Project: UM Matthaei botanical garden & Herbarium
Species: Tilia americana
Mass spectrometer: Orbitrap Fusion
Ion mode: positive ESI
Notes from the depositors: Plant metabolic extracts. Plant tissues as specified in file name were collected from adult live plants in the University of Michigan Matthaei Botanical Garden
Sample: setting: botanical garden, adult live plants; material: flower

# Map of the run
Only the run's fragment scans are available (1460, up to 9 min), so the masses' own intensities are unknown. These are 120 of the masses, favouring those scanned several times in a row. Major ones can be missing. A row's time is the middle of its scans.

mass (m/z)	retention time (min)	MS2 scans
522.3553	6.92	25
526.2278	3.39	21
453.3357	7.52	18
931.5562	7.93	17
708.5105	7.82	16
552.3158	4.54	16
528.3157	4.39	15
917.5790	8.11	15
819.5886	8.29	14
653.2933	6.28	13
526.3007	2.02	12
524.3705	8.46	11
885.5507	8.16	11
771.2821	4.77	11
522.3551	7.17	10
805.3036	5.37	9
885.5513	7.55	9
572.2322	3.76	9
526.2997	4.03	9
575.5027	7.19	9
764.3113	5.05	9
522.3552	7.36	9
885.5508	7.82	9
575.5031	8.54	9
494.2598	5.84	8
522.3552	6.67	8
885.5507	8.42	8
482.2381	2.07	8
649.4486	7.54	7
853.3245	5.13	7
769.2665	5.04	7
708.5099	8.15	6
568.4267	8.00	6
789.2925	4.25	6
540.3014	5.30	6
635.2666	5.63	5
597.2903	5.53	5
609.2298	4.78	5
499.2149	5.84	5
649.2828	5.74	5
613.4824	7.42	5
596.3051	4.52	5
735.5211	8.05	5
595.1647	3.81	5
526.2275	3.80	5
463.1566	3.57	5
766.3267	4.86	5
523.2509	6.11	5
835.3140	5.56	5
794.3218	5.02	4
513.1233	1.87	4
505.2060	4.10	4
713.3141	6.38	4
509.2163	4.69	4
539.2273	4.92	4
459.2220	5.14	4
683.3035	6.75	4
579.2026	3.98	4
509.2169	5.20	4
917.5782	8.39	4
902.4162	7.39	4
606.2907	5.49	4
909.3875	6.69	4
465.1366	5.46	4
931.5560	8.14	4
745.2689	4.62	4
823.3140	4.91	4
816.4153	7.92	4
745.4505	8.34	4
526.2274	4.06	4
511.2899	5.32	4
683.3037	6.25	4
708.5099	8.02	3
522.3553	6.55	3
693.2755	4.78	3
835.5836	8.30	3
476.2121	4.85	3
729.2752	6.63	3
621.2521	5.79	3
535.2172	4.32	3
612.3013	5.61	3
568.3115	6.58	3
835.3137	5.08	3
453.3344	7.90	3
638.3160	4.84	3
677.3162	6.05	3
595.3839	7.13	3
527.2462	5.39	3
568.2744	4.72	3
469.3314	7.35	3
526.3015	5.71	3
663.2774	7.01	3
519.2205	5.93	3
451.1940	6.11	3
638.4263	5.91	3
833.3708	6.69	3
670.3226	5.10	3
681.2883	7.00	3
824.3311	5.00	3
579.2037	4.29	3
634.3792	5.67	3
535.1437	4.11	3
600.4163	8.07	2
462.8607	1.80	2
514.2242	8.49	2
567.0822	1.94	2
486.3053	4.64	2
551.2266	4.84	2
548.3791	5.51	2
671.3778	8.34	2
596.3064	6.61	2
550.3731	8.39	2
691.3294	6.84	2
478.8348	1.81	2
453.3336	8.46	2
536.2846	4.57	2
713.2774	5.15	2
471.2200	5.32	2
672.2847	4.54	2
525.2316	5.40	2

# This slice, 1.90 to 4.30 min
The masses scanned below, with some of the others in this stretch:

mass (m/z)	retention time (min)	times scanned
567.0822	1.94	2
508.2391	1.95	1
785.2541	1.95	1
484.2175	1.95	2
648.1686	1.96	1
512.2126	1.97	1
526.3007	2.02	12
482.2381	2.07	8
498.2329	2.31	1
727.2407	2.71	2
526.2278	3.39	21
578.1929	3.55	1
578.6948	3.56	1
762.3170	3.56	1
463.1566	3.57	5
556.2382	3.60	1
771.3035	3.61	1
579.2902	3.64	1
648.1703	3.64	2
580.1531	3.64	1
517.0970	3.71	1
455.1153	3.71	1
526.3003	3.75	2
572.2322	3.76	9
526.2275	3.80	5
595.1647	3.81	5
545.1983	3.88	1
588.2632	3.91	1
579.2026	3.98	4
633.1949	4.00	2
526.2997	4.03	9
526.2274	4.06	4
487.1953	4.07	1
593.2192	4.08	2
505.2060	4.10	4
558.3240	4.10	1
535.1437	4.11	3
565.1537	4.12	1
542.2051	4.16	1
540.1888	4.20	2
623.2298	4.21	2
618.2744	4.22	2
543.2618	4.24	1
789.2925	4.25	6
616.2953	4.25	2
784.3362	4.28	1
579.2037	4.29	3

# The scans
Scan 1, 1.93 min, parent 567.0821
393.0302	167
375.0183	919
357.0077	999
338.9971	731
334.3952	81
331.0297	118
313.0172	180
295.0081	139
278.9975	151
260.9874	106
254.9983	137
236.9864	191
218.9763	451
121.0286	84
Formula candidates: C25H19N4O10S+ 0.10.

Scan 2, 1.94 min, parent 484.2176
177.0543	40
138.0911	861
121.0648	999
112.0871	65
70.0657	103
Best ion formula, uncertain: C23H34NO10+. Another ion of the same compound would help confirm this. Estimated probability 0.79.
Peak assignments: 70.0657 C4H8N+ | 121.0648 C8H9O+ | 138.0911 C8H12NO+

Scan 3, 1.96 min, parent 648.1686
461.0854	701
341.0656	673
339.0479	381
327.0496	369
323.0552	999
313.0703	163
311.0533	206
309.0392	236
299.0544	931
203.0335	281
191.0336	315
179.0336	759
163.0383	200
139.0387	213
Tentatively O=c1ccc2c3c(c(O)cc2o1)C(c1c(O)cc(O)c2c1OC(c1ccc(O)c(O)c1)C(O)C2)C(O)C(c1ccc(O)c(O)c1)O3 or a related isomer (C33H26O13, [M+NH4]+). Estimated probability 0.50.
Peak assignments: 139.0387 C7H7O3+ | 163.0383 C9H7O3+ | 179.0336 C9H7O4+ | 191.0336 C10H7O4+ | 203.0335 C11H7O4+ | 299.0544 C16H11O6+ | 309.0392 C17H9O6+ | 313.0703 C17H13O6+ | 323.0552 C18H11O6+ | 327.0496 C17H11O7+ | 341.0656 C18H13O7+ | 461.0854 C25H17O9+

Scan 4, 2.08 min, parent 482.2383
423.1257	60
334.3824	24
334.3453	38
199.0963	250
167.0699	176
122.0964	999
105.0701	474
Formula candidates: C24H36NO9+ 0.61. Top candidate: [M+NH4]+ of C24H32O9. If C24H36NO9+: assigned product ions: 199.0963 C10H15O4+, 167.0699 C9H11O3+, 105.0701 C8H9+.

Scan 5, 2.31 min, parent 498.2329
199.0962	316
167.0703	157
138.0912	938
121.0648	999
Best ion formula, uncertain: C24H36NO10+. Estimated probability 0.51.
Peak assignments: 121.0648 C8H9O+ | 138.0912 C8H12NO+ | 167.0703 C9H11O3+ | 199.0962 C10H15O4+

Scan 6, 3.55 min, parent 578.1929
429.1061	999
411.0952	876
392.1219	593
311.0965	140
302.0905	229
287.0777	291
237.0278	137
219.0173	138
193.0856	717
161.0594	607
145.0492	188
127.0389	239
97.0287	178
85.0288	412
Small ions: 97.0287 C5H5O2+, 85.0288 C4H5O2+.

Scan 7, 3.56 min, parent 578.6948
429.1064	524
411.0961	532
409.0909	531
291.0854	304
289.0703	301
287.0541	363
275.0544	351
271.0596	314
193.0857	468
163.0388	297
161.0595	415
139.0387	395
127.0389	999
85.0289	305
Small ions: 85.0289 C4H5O2+.

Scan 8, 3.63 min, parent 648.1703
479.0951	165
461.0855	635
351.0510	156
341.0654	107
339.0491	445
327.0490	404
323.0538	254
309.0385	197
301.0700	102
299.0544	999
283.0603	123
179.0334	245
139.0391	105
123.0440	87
Tentatively O=c1ccc2c3c(c(O)cc2o1)C(c1c(O)cc(O)c2c1OC(c1ccc(O)c(O)c1)C(O)C2)C(O)C(c1ccc(O)c(O)c1)O3 or a related isomer (C33H26O13, [M+NH4]+). Estimated probability 0.50.
Peak assignments: 123.0440 C7H7O2+ | 139.0391 C7H7O3+ | 179.0334 C9H7O4+ | 283.0603 C16H11O5+ | 299.0544 C16H11O6+ | 301.0700 C16H13O6+ | 309.0385 C17H9O6+ | 323.0538 C18H11O6+ | 327.0490 C17H11O7+ | 339.0491 C18H11O7+ | 341.0654 C18H13O7+ | 351.0510 C19H11O7+ | 461.0855 C25H17O9+

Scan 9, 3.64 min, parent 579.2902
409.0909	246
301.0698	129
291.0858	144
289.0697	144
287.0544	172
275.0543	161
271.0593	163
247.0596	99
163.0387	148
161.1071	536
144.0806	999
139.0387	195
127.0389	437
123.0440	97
Small ions: 161.1071 C10H13N2+, 144.0806 C10H10N+. Formula candidates: C29H43N2O10+ 0.10.

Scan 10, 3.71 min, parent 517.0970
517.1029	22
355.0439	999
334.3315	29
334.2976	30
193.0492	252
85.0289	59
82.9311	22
Mass differences fit C6H10O5 to 355.0439. Formula candidates: C24H21O13+ 0.87. If C24H21O13+: fragments: 355.0439 C18H11O8+, 193.0492 C10H9O4+, 85.0289 C4H5O2+.

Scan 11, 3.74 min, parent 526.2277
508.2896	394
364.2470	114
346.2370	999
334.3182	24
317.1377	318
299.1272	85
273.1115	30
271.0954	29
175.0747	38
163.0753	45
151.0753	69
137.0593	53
Best ion formula, uncertain: C25H36NO11+. Estimated probability 0.61.
Peak assignments: 137.0593 C8H9O2+ | 151.0753 C9H11O2+ | 163.0753 C10H11O2+ | 299.1272 C18H19O4+ | 317.1377 C18H21O5+ | 346.2370 C21H32NO3+ | 364.2470 C21H34NO4+

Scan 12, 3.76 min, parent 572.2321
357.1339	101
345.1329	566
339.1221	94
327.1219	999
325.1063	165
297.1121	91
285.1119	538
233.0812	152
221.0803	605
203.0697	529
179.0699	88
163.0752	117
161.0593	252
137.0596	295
Likely formula C26H34O13 ([M+NH4]+, ion C26H38NO13+). Estimated probability 1.00.
Peak assignments: 137.0596 C8H9O2+ | 161.0593 C10H9O2+ | 163.0752 C10H11O2+ | 179.0699 C10H11O3+ | 203.0697 C12H11O3+ | 221.0803 C12H13O4+ | 233.0812 C13H13O4+ | 285.1119 C17H17O4+ | 297.1121 C18H17O4+ | 345.1329 C19H21O6+

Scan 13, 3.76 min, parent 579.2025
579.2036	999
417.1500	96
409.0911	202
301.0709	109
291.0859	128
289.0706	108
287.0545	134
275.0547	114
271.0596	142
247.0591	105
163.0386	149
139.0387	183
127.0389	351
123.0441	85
Best ion formula, uncertain: C26H36NaO13+. Estimated probability 0.63.
Peak assignments: 123.0441 C7H7O2+ | 127.0389 C6H7O3+ | 139.0387 C7H7O3+ | 163.0386 C9H7O3+ | 271.0596 C15H11O5+ | 275.0547 C14H11O6+ | 287.0545 C15H11O6+ | 289.0706 C15H13O6+ | 291.0859 C15H15O6+ | 301.0709 C16H13O6+ | 579.2036 C26H36NaO13+ (precursor)

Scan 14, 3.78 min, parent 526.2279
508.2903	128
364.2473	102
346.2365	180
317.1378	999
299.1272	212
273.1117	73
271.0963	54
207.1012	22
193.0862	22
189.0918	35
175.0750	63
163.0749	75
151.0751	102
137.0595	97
Tentatively 4,7'-Epoxy-3'-methoxy-4',5,9,9'-lignanetetrol 9'-glucoside, COc1cc(C2Oc3c(O)cc(CCCO)cc3C2COC2OC(CO)C(O)C(O)C2O)ccc1O or a related isomer (C25H32O11, [M+NH4]+). Estimated probability 0.52. Class: 2-arylbenzofuran flavonoids.
Candidates for C25H32O11 [M+NH4]+, with the chance of each: 4,7'-Epoxy-3'-methoxy-4',5,9,9'-lignanetetrol 9'-glucoside, COc1cc(C2Oc3c(O)cc(CCCO)cc3C2COC2OC(CO)C(O)C(O)C2O)ccc1O (0.28) | Massonianoside D, COc1cc(C2Oc3c(O)cc(CCCO)cc3C2CO)ccc1OC1OC(CO)C(O)C(O)C1O (0.04) | none of these (0.68)
Peak assignments: 137.0595 C8H9O2+ | 151.0751 C9H11O2+ | 163.0749 C10H11O2+ | 175.0750 C11H11O2+ | 271.0963 C16H15O4+ | 273.1117 C16H17O4+ | 299.1272 C18H19O4+ | 317.1378 C18H21O5+ | 346.2365 C21H32NO3+ | 364.2473 C21H34NO4+

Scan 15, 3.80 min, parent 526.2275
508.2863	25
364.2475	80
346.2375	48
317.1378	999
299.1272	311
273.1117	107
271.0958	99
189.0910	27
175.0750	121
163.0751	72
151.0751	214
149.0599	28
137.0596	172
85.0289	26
Tentatively 4,7'-Epoxy-3'-methoxy-4',5,9,9'-lignanetetrol 9'-glucoside, COc1cc(C2Oc3c(O)cc(CCCO)cc3C2COC2OC(CO)C(O)C(O)C2O)ccc1O or a related isomer (C25H32O11, [M+NH4]+). Estimated probability 0.52. Class: 2-arylbenzofuran flavonoids.
Candidates for C25H32O11 [M+NH4]+, with the chance of each: 4,7'-Epoxy-3'-methoxy-4',5,9,9'-lignanetetrol 9'-glucoside, COc1cc(C2Oc3c(O)cc(CCCO)cc3C2COC2OC(CO)C(O)C(O)C2O)ccc1O (0.28) | Massonianoside D, COc1cc(C2Oc3c(O)cc(CCCO)cc3C2CO)ccc1OC1OC(CO)C(O)C(O)C1O (0.04) | none of these (0.68)
Peak assignments: 137.0596 C8H9O2+ | 151.0751 C9H11O2+ | 163.0751 C10H11O2+ | 175.0750 C11H11O2+ | 271.0958 C16H15O4+ | 273.1117 C16H17O4+ | 299.1272 C18H19O4+ | 317.1378 C18H21O5+ | 346.2375 C21H32NO3+ | 364.2475 C21H34NO4+

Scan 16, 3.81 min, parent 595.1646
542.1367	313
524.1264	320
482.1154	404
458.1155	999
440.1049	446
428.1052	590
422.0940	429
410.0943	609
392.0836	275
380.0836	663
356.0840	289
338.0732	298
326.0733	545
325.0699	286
Composition C27H31O15+; not identified further. This scan alone may not settle the call. Some main peaks are unassigned, so the spectrum may be mixed.

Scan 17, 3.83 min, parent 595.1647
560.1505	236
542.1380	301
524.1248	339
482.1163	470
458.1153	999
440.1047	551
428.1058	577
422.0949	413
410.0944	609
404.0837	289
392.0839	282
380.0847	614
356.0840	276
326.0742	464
Composition C27H31O15+; not identified further. This scan alone may not settle the call. Some main peaks are unassigned, so the spectrum may be mixed.

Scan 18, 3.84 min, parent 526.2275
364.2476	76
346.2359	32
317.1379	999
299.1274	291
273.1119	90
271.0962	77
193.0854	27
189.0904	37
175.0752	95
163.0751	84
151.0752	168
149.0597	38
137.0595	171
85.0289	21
Tentatively 4,7'-Epoxy-3'-methoxy-4',5,9,9'-lignanetetrol 9'-glucoside, COc1cc(C2Oc3c(O)cc(CCCO)cc3C2COC2OC(CO)C(O)C(O)C2O)ccc1O or a related isomer (C25H32O11, [M+NH4]+). Estimated probability 0.52. Class: 2-arylbenzofuran flavonoids.
Candidates for C25H32O11 [M+NH4]+, with the chance of each: 4,7'-Epoxy-3'-methoxy-4',5,9,9'-lignanetetrol 9'-glucoside, COc1cc(C2Oc3c(O)cc(CCCO)cc3C2COC2OC(CO)C(O)C(O)C2O)ccc1O (0.28) | Massonianoside D, COc1cc(C2Oc3c(O)cc(CCCO)cc3C2CO)ccc1OC1OC(CO)C(O)C(O)C1O (0.04) | none of these (0.68)
Peak assignments: 137.0595 C8H9O2+ | 151.0752 C9H11O2+ | 163.0751 C10H11O2+ | 175.0752 C11H11O2+ | 271.0962 C16H15O4+ | 273.1119 C16H17O4+ | 299.1274 C18H19O4+ | 317.1379 C18H21O5+ | 364.2476 C21H34NO4+

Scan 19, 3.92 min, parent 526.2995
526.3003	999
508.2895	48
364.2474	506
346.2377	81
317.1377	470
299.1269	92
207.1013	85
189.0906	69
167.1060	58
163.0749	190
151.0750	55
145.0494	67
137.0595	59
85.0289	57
Likely formula C27H43NO9 ([M+H]+, ion C27H44NO9+). This scan alone may not settle the call. Estimated probability 0.85.
Peak assignments: 85.0289 C4H5O2+ | 137.0595 C8H9O2+ | 145.0494 C6H9O4+ | 151.0750 C9H11O2+ | 163.0749 C10H11O2+ | 167.1060 C10H15O2+ | 189.0906 C12H13O2+ | 207.1013 C12H15O3+ | 346.2377 C21H32NO3+ | 364.2474 C21H34NO4+ | 508.2895 C27H42NO8+ loss of H2O | 526.3003 C27H44NO9+ (precursor)

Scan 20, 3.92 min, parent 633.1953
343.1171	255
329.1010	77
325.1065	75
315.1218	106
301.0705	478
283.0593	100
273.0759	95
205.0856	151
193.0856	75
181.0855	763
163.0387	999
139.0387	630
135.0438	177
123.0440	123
Likely formula C34H32O12 ([M+H]+, ion C34H33O12+). Estimated probability 0.97.
Peak assignments: 123.0440 C7H7O2+ | 135.0438 C8H7O2+ | 139.0387 C7H7O3+ | 163.0387 C9H7O3+ | 181.0855 C10H13O3+ | 193.0856 C11H13O3+ | 205.0856 C12H13O3+ | 273.0759 C15H13O5+ | 283.0593 C16H11O5+ | 301.0705 C16H13O6+ | 315.1218 C18H19O5+ | 325.1065 C19H17O5+ | 329.1010 C18H17O6+ | 343.1171 C19H19O6+

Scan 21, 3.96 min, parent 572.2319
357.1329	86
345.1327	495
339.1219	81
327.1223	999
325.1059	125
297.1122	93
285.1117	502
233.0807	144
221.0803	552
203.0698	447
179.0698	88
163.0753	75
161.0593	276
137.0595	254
Likely formula C26H34O13 ([M+NH4]+, ion C26H38NO13+). Estimated probability 1.00.
Peak assignments: 137.0595 C8H9O2+ | 161.0593 C10H9O2+ | 163.0753 C10H11O2+ | 179.0698 C10H11O3+ | 203.0698 C12H11O3+ | 221.0803 C12H13O4+ | 233.0807 C13H13O4+ | 285.1117 C17H17O4+ | 297.1122 C18H17O4+ | 345.1327 C19H21O6+

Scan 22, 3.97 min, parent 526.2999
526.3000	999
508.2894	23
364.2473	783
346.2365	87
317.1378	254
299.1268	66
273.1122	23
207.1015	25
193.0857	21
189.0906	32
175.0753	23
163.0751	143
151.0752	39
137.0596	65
Mass differences fit C6H10O5 to 364.2473, C6H12O6 to 346.2365.

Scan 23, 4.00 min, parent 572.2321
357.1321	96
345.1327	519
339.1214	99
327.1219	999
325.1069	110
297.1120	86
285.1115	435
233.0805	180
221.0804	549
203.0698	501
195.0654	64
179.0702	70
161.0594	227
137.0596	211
Likely formula C26H34O13 ([M+NH4]+, ion C26H38NO13+). Estimated probability 1.00.
Peak assignments: 137.0596 C8H9O2+ | 161.0594 C10H9O2+ | 179.0702 C10H11O3+ | 195.0654 C10H11O4+ | 203.0698 C12H11O3+ | 221.0804 C12H13O4+ | 233.0805 C13H13O4+ | 285.1115 C17H17O4+ | 297.1120 C18H17O4+ | 345.1327 C19H21O6+

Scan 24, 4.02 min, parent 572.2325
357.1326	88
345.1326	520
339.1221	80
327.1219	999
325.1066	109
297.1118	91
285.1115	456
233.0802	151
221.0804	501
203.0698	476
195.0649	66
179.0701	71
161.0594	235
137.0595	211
Likely formula C26H34O13 ([M+NH4]+, ion C26H38NO13+). Estimated probability 1.00.
Peak assignments: 137.0595 C8H9O2+ | 161.0594 C10H9O2+ | 179.0701 C10H11O3+ | 195.0649 C10H11O4+ | 203.0698 C12H11O3+ | 221.0804 C12H13O4+ | 233.0802 C13H13O4+ | 285.1115 C17H17O4+ | 297.1118 C18H17O4+ | 345.1326 C19H21O6+

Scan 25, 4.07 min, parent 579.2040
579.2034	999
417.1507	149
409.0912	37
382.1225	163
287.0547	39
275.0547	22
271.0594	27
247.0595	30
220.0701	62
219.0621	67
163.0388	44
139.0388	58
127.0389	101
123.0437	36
Likely formula C26H36O13 ([M+Na]+, ion C26H36NaO13+). Estimated probability 0.99. Class: Lignan glycosides.
Peak assignments: 123.0437 C7H7O2+ | 127.0389 C6H7O3+ | 139.0388 C7H7O3+ | 163.0388 C9H7O3+ | 219.0621 C10H12NaO4+ | 220.0701 C10H13NaO4+• | 247.0595 C13H11O5+ | 271.0594 C15H11O5+ | 275.0547 C14H11O6+ | 287.0547 C15H11O6+ | 382.1225 C16H23NaO9+• | 417.1507 C20H26NaO8+ | 579.2034 C26H36NaO13+ (precursor)

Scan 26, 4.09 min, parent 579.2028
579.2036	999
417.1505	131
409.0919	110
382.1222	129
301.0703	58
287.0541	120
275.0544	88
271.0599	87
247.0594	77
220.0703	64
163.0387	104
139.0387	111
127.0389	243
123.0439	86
Likely formula C26H36O13 ([M+Na]+, ion C26H36NaO13+). Estimated probability 0.98. Class: Lignan glycosides.
Peak assignments: 123.0439 C7H7O2+ | 127.0389 C6H7O3+ | 139.0387 C7H7O3+ | 163.0387 C9H7O3+ | 220.0703 C10H13NaO4+• | 247.0594 C13H11O5+ | 271.0599 C15H11O5+ | 275.0544 C14H11O6+ | 301.0703 C16H13O6+ | 382.1222 C16H23NaO9+• | 417.1505 C20H26NaO8+ | 579.2036 C26H36NaO13+ (precursor)

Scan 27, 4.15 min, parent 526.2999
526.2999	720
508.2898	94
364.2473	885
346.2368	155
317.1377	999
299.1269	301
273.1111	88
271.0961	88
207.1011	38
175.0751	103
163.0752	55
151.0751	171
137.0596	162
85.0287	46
Mass differences fit C6H10O5 to 364.2473, C6H12O6 to 346.2368.

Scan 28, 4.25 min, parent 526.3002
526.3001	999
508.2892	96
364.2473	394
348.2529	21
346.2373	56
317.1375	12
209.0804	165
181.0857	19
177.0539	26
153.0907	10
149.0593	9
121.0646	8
Best ion formula, uncertain: C27H44NO9+. This scan alone may not settle the call. Estimated probability 0.76.
Peak assignments: 177.0539 C10H9O3+ | 181.0857 C10H13O3+ | 209.0804 C11H13O4+ | 346.2373 C21H32NO3+ | 348.2529 C21H34NO3+ | 364.2473 C21H34NO4+ | 508.2892 C27H42NO8+ loss of H2O | 526.3001 C27H44NO9+ (precursor)

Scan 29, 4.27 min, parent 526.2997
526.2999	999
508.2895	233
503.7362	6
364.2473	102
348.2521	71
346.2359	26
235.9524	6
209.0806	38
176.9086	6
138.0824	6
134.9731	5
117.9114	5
Best ion formula, uncertain: C27H44NO9+. This scan alone may not settle the call. Estimated probability 0.78.
Peak assignments: 209.0806 C11H13O4+ | 348.2521 C21H34NO3+ | 364.2473 C21H34NO4+ | 508.2895 C27H42NO8+ loss of H2O | 526.2999 C27H44NO9+ (precursor)

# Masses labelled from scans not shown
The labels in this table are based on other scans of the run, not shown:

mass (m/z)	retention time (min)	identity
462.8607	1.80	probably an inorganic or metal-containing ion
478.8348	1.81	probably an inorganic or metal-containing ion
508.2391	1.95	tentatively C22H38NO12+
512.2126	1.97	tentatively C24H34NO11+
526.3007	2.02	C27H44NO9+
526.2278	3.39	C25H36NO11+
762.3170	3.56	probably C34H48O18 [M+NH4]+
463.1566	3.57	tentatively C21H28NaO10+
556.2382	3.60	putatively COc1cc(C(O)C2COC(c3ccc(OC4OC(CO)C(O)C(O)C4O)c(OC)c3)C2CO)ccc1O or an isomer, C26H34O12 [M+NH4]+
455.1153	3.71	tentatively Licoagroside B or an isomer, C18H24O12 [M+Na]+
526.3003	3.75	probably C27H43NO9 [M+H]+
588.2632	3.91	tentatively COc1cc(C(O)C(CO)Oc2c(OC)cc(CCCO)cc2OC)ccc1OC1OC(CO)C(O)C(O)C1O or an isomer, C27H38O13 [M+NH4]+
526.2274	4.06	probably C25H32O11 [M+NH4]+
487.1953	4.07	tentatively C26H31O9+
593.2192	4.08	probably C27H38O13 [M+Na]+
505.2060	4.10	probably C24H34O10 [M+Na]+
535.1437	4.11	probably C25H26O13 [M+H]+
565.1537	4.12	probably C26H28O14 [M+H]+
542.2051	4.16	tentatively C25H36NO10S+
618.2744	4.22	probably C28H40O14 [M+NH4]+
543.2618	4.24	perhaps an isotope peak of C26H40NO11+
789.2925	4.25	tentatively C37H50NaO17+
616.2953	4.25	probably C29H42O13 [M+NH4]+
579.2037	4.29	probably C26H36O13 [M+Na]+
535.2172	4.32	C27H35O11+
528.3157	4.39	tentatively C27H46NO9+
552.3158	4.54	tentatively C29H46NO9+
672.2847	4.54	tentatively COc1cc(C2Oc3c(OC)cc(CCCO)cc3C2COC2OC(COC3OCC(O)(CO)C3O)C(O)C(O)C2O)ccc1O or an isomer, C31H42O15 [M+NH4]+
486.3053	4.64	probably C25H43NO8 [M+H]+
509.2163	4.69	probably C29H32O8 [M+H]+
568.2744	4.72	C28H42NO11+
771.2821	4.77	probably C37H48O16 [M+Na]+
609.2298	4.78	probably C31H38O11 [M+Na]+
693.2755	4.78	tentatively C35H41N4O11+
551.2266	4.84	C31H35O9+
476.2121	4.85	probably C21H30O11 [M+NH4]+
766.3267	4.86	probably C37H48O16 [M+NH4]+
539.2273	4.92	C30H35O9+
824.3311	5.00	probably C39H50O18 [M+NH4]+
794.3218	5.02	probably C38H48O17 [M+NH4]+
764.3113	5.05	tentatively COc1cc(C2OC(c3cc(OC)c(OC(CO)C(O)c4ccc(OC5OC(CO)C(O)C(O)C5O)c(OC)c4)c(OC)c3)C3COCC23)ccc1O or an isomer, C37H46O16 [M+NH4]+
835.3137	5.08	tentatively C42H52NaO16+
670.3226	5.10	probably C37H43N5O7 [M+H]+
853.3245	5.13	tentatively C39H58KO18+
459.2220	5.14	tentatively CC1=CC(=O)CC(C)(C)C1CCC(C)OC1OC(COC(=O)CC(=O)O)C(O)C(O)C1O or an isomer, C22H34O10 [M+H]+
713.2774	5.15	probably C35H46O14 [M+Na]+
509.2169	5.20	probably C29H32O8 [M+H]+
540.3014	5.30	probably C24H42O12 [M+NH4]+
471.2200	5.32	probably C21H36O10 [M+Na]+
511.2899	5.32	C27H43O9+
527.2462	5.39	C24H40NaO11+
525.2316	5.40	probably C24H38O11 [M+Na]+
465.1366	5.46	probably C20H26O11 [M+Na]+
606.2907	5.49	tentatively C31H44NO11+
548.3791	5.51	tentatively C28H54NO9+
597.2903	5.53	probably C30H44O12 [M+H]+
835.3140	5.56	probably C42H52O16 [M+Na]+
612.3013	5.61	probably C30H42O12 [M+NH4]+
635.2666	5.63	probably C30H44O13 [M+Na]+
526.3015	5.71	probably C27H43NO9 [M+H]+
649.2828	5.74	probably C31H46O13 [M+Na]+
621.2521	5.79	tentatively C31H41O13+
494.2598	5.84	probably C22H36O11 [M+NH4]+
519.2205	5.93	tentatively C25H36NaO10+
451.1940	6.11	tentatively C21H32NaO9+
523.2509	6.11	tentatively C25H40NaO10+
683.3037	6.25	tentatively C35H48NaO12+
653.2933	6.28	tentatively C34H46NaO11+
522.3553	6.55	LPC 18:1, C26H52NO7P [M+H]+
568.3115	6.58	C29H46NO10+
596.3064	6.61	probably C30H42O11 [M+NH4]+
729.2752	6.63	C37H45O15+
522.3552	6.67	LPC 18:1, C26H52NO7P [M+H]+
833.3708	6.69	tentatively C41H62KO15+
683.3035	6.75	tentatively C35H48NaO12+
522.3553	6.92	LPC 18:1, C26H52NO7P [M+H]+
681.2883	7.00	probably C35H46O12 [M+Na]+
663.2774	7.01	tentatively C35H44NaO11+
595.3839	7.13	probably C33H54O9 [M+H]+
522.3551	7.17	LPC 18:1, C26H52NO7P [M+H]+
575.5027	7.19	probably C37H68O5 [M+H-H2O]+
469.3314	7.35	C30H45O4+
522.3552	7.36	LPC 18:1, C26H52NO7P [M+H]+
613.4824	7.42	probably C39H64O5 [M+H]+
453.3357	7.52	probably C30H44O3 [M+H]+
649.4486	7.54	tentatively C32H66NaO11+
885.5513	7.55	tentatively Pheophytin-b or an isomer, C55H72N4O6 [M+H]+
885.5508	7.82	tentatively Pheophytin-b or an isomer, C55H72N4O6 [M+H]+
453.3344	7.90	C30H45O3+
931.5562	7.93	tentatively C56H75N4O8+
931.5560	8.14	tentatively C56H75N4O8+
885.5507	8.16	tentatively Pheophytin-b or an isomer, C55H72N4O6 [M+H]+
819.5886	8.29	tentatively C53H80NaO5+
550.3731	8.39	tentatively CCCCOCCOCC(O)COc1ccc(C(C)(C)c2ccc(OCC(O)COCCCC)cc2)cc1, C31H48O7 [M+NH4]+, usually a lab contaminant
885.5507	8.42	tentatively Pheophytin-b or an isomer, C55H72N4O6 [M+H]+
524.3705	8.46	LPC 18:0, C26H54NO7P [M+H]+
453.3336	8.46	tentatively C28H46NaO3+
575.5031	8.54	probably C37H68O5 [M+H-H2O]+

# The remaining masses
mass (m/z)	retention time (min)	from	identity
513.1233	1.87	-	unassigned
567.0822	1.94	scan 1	unassigned
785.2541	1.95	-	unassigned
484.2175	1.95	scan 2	tentatively C23H34NO10+
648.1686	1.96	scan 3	tentatively O=c1ccc2c3c(c(O)cc2o1)C(c1c(O)cc(O)c2c1OC(c1ccc(O)c(O)c1)C(O)C2)C(O)C(c1ccc(O)c(O)c1)O3 or an isomer, C33H26O13 [M+NH4]+
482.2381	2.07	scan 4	unassigned
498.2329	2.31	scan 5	tentatively C24H36NO10+
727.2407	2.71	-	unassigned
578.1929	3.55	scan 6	unassigned
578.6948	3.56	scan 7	unassigned
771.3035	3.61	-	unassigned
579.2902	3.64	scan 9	unassigned
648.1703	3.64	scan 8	tentatively O=c1ccc2c3c(c(O)cc2o1)C(c1c(O)cc(O)c2c1OC(c1ccc(O)c(O)c1)C(O)C2)C(O)C(c1ccc(O)c(O)c1)O3 or an isomer, C33H26O13 [M+NH4]+
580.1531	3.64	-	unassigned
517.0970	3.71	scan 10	unassigned
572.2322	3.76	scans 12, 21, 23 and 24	probably C26H34O13 [M+NH4]+
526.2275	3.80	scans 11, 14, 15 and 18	tentatively 4,7'-Epoxy-3'-methoxy-4',5,9,9'-lignanetetrol 9'-glucoside or an isomer, C25H32O11 [M+NH4]+
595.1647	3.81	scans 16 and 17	probably C27H31O15+ (the spectrum may be mixed)
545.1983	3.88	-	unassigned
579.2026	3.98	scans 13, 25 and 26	probably C26H36O13 [M+Na]+
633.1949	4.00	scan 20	probably C34H32O12 [M+H]+
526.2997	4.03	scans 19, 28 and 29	probably C27H43NO9 [M+H]+
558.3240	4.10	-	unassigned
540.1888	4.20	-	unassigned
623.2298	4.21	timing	probably [M+Na]+ of the molecule that gives 618.2744 (C28H40O14)
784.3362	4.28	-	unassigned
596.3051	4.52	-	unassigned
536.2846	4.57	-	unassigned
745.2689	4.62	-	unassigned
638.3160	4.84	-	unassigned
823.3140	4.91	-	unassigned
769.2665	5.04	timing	probably [M+Na]+ of the molecule that gives 764.3113 (C37H46O16)
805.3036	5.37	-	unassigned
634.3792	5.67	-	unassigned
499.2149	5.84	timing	probably [M+Na]+ of the molecule that gives 494.2598 (C22H36O11)
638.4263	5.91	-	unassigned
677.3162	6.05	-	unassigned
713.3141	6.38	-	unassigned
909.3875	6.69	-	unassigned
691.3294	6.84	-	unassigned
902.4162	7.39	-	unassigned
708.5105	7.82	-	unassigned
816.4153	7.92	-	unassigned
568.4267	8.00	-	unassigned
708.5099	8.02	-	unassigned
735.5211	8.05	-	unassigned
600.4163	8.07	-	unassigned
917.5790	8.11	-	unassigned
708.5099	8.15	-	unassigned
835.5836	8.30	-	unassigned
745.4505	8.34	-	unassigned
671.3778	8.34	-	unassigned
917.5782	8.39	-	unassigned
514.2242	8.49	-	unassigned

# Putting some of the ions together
- At 4.22 min, 2 masses probably come from one molecule, C28H40O14: 618.2744 [M+NH4]+ and 623.2298 [M+Na]+.
- At 5.05 min, 2 masses probably come from one molecule, tentatively COc1cc(C2OC(c3cc(OC)c(OC(CO)C(O)c4ccc(OC5OC(CO)C(O)C(O)C5O)c(OC)c4)c(OC)c3)C3COCC23)ccc1O or an isomer (C37H46O16): 764.3113 [M+NH4]+ and 769.2665 [M+Na]+.
- At 5.84 min, 2 masses probably come from one molecule, C22H36O11: 494.2598 [M+NH4]+ and 499.2149 [M+Na]+.